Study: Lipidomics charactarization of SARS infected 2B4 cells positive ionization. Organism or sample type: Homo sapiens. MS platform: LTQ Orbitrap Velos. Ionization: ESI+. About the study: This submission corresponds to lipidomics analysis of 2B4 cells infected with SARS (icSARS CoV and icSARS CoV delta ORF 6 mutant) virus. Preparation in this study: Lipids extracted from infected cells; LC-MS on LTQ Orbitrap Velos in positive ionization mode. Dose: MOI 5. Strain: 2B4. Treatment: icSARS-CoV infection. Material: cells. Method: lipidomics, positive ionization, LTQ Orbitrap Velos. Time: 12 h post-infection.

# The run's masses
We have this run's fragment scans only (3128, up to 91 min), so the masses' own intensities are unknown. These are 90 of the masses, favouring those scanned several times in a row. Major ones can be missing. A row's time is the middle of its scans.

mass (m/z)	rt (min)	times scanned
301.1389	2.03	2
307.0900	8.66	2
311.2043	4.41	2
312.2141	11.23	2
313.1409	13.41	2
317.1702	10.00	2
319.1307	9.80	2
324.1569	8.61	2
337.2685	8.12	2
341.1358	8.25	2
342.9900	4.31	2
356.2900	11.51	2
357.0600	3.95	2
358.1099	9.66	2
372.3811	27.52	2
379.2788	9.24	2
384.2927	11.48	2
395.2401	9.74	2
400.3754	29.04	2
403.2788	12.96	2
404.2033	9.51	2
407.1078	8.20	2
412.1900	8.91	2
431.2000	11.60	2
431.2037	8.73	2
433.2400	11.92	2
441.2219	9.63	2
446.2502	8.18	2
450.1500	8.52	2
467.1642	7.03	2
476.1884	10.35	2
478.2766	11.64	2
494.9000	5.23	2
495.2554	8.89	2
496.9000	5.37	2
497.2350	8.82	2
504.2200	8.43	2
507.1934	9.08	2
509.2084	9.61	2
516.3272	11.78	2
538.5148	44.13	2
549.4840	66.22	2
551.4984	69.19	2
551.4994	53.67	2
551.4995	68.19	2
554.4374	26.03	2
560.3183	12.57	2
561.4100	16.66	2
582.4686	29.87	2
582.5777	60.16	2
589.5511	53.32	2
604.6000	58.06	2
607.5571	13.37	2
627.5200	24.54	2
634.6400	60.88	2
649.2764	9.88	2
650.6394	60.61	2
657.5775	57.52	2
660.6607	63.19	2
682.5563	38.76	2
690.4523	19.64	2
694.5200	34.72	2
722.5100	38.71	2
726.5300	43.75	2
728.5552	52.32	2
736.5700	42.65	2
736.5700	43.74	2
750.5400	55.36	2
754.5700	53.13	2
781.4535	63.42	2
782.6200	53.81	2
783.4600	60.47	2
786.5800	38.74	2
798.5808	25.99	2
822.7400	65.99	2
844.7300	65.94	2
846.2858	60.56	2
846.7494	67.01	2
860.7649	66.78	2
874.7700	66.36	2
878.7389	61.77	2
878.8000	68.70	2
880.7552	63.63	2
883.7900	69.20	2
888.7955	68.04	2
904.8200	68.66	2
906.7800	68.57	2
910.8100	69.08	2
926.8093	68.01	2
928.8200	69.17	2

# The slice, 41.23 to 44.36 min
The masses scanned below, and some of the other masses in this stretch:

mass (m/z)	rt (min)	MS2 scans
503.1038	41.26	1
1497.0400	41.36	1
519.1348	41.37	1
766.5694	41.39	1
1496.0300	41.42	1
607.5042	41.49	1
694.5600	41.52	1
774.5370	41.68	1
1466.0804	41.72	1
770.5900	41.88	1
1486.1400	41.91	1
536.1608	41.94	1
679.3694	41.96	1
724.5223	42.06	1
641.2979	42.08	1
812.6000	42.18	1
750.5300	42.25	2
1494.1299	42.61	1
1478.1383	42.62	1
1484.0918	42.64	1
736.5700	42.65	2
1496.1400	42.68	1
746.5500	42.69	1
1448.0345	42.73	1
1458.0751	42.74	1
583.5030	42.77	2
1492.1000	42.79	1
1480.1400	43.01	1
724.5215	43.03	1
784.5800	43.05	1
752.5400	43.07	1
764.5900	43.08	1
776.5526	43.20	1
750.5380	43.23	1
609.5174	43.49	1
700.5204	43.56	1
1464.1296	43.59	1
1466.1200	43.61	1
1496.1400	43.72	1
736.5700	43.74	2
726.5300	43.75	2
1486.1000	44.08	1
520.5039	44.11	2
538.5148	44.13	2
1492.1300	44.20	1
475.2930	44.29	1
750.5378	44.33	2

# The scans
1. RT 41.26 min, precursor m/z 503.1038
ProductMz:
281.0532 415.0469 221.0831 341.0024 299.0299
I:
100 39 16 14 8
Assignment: Reads as siloxane background ion. Estimated probability 0.95.

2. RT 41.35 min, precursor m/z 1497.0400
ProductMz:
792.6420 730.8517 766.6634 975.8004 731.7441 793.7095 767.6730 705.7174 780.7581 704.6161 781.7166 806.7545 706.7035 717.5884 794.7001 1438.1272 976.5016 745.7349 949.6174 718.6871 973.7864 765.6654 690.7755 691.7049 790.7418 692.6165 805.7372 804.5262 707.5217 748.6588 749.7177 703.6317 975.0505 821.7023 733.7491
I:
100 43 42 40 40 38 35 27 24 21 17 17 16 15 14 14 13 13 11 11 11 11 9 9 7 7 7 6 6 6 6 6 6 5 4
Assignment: Best ion formula, uncertain: C83H152NO17P2+. A better scan would help confirm this. Some main peaks are unassigned, so the spectrum may be mixed.

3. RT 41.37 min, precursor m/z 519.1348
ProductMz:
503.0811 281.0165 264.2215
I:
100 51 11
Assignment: Reads as siloxane background ion. A better scan would help confirm this. Estimated probability 0.93.

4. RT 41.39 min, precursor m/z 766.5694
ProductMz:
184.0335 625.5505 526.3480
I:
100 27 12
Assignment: Best ion formula, uncertain: C44H81NO7P+. A better scan would help confirm this. Some main peaks are unassigned, so the spectrum may be mixed.

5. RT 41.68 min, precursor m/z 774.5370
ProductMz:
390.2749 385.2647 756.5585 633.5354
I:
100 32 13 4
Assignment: The ion is C45H77NO7P+. Estimated probability 0.96. Class: Glycerophospholipids.
Fragment ions: 390.2749 C20H41NO4P+

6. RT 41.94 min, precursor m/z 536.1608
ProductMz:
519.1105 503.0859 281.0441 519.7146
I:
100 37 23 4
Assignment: Reads as siloxane background ion. A better scan would help confirm this. Estimated probability 0.93.

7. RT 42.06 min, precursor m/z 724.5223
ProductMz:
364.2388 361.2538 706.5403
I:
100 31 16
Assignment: Best ion formula, uncertain: C41H75NO7P+. Estimated probability 0.81. Class: Glycerophospholipids. A better scan would help confirm this.

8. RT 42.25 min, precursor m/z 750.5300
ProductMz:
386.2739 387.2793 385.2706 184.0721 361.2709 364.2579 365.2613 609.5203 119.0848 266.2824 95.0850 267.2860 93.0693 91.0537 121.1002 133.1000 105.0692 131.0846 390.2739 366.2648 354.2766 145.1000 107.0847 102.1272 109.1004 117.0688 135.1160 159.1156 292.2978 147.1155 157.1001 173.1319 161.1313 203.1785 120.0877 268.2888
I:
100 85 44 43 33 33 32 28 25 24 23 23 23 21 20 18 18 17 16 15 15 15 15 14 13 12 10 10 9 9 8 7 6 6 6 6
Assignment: By mass alone: 173.1319 C13H17+, 161.1313 C12H17+, 159.1156 C12H15+, 157.1001 C12H13+, 147.1155 C11H15+, 145.1000 C11H13+, 135.1160 C10H15+, 133.1000 C10H13+, 131.0846 C10H11+, 121.1002 C9H13+, 119.0848 C9H11+, 117.0688 C9H9+, 109.1004 C8H13+, 107.0847 C8H11+, 105.0692 C8H9+, 102.1272 C6H16N+, 95.0850 C7H11+, 93.0693 C7H9+, 91.0537 C7H7+. Often a marker: 91.0537 (benzyl or tropylium); isomers are possible. No confident formula. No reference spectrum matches.

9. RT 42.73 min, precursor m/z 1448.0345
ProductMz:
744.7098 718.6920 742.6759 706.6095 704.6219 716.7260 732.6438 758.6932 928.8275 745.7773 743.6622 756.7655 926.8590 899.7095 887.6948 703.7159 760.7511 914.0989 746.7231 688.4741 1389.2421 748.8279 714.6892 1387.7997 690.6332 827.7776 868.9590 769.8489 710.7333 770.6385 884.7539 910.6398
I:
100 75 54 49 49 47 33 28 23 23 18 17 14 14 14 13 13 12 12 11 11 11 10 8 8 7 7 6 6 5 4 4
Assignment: Best ion formula, uncertain: C82H149N2O14P2+. Another ion of the same compound would help confirm this. Some main peaks are unassigned, so the spectrum may be mixed.

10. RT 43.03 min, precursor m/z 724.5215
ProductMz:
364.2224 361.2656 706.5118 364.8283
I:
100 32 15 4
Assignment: A weak lead: PE 36:3, C41H76NO8P, [M+H-H2O]+. A better scan would help confirm this. Estimated probability 0.69.
Fragment ions: 364.2224 C17H35NO5P+; 706.5118 C41H73NO6P+ loss of H2O

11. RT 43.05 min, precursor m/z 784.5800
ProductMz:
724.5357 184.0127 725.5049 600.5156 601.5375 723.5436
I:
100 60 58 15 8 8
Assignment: Best ion formula, uncertain: C44H83NO8P+. A better scan would help confirm this. Estimated probability 0.70.
Fragment ions: 724.5357 C42H77O7P+•; 725.5049 C41H74O8P+ loss of C3H9N

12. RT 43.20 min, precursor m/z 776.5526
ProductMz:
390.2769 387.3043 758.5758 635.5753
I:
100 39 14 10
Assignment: Best ion formula, uncertain: C45H79NO7P+. A better scan would help confirm this. Estimated probability 0.84.
Fragment ions: 390.2769 C27H36NO+

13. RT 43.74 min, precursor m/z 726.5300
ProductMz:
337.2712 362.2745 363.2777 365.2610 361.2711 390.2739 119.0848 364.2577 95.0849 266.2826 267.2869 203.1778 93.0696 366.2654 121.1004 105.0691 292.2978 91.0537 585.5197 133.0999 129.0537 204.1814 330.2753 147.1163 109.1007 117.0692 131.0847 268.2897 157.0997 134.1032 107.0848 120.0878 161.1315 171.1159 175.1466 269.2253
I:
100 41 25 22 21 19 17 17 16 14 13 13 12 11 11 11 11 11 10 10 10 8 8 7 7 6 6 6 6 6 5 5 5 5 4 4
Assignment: By mass alone: 161.1315 C12H17+, 157.0997 C12H13+, 147.1163 C11H15+, 133.0999 C10H13+, 131.0847 C10H11+, 129.0537 C6H9O3+, 121.1004 C9H13+, 119.0848 C9H11+, 117.0692 C9H9+, 109.1007 C8H13+, 107.0848 C8H11+, 105.0691 C8H9+, 95.0849 C7H11+, 93.0696 C7H9+, 91.0537 C7H7+. No confident formula. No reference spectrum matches.

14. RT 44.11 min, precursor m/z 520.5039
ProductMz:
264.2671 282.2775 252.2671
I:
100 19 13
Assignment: Cer 18:1;O2/16:0, C34H67NO3, [M+H-H2O]+; ceramide by its class-specific fragments. Double-bond positions are not determined.
Fragment ions: 252.2671 C17H34N+; 264.2671 C18H34N+; 282.2775 C18H36NO+

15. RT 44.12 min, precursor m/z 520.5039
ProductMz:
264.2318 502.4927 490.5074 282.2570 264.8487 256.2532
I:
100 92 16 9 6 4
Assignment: The ion is C34H66NO2+. A better scan would help confirm this.

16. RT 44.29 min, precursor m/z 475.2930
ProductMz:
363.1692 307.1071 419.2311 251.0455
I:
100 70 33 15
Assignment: Likely formula C28H43O4P ([M+H]+, ion C28H44O4P+). Estimated probability 0.99. Class: Organic phosphoric acids and derivatives.
Possible structures for C28H43O4P [M+H]+ (probability): bis(2,4-ditert-butylphenyl) hydrogen phosphate, CC(C)(C)c1ccc(OP(=O)(O)Oc2ccc(C(C)(C)C)cc2C(C)(C)C)c(C(C)(C)C)c1, p=36%; something else, p=64%
Fragment ions: 251.0455 C12H12O4P+; 307.1071 C16H20O4P+; 363.1692 C20H28O4P+; 419.2311 C24H36O4P+ loss of C4H8

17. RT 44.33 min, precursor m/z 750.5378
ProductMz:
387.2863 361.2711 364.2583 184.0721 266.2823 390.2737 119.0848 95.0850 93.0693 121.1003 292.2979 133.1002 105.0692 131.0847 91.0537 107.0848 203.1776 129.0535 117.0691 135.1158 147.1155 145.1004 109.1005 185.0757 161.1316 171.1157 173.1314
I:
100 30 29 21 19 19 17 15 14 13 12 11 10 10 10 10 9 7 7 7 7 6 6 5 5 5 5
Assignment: The ion is C43H77NO7P+. Estimated probability 1.00.
Fragment ions: 91.0537 C7H7+; 93.0693 C7H9+; 95.0850 C7H11+; 105.0692 C8H9+; 107.0848 C8H11+; 109.1005 C8H13+; 117.0691 C9H9+; 119.0848 C9H11+; 121.1003 C9H13+; 129.0535 C6H9O3+; 131.0847 C10H11+; 133.1002 C10H13+; 135.1158 C10H15+; 145.1004 C11H13+; 147.1155 C11H15+; 161.1316 C12H17+; 171.1157 C13H15+; 173.1314 C13H17+; 184.0721 C5H15NO4P+; 203.1776 C15H23+; 266.2823 C18H36N+; 292.2979 C20H38N+; 361.2711 C23H37O3+; 364.2583 C18H39NO4P+; 387.2863 C25H39O3+; 390.2737 C20H41NO4P+

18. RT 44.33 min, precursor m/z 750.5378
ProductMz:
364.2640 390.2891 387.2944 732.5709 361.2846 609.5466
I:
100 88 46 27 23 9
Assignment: The ion is C43H77NO7P+.

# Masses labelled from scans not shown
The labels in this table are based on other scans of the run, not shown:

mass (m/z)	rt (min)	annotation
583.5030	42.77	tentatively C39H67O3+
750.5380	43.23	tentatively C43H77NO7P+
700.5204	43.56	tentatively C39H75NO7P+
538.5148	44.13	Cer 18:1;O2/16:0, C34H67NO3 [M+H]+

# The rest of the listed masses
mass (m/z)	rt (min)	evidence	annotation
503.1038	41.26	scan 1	probably a siloxane background ion
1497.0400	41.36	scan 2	tentatively C83H152NO17P2+ (the spectrum may be mixed)
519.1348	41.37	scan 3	probably a siloxane background ion
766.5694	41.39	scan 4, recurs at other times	tentatively C44H81NO7P+ (the spectrum may be mixed) (perhaps background, or a peak's tail)
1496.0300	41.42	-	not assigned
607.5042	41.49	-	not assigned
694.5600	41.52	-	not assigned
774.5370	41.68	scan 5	C45H77NO7P+
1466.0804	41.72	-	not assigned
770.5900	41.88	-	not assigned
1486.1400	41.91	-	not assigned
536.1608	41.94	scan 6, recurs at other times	probably a siloxane background ion (perhaps background, or a peak's tail)
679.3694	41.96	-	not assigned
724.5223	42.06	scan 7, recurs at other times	tentatively C41H75NO7P+ (perhaps background, or a peak's tail)
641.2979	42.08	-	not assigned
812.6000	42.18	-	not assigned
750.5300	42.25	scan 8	not assigned
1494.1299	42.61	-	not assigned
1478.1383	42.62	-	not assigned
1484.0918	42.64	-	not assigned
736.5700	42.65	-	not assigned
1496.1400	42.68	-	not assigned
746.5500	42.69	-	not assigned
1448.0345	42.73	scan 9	tentatively C82H149N2O14P2+ (the spectrum may be mixed)
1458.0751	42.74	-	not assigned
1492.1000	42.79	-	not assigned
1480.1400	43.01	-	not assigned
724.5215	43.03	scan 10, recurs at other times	tentatively PE 36:3, C41H76NO8P [M+H-H2O]+ (perhaps background, or a peak's tail)
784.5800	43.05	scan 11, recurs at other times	tentatively C44H83NO8P+ (perhaps background, or a peak's tail)
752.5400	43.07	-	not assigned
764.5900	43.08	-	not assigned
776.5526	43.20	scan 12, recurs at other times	tentatively C45H79NO7P+ (perhaps background, or a peak's tail)
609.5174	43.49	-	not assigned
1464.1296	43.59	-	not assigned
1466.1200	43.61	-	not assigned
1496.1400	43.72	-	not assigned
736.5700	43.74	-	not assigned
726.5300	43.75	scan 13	not assigned
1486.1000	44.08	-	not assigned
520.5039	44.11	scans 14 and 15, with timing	probably [M+H-H2O]+ of the molecule that gives 538.5148 (Cer 18:1;O2/16:0)
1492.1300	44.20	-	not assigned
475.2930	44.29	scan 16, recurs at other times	probably C28H43O4P [M+H]+ (perhaps background, or a peak's tail)
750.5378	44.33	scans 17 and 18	C43H77NO7P+

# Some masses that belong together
- At 44.13 min, 2 masses probably come from one molecule, Cer 18:1;O2/16:0 (C34H67NO3): 538.5148 [M+H]+ and 520.5039 [M+H-H2O]+.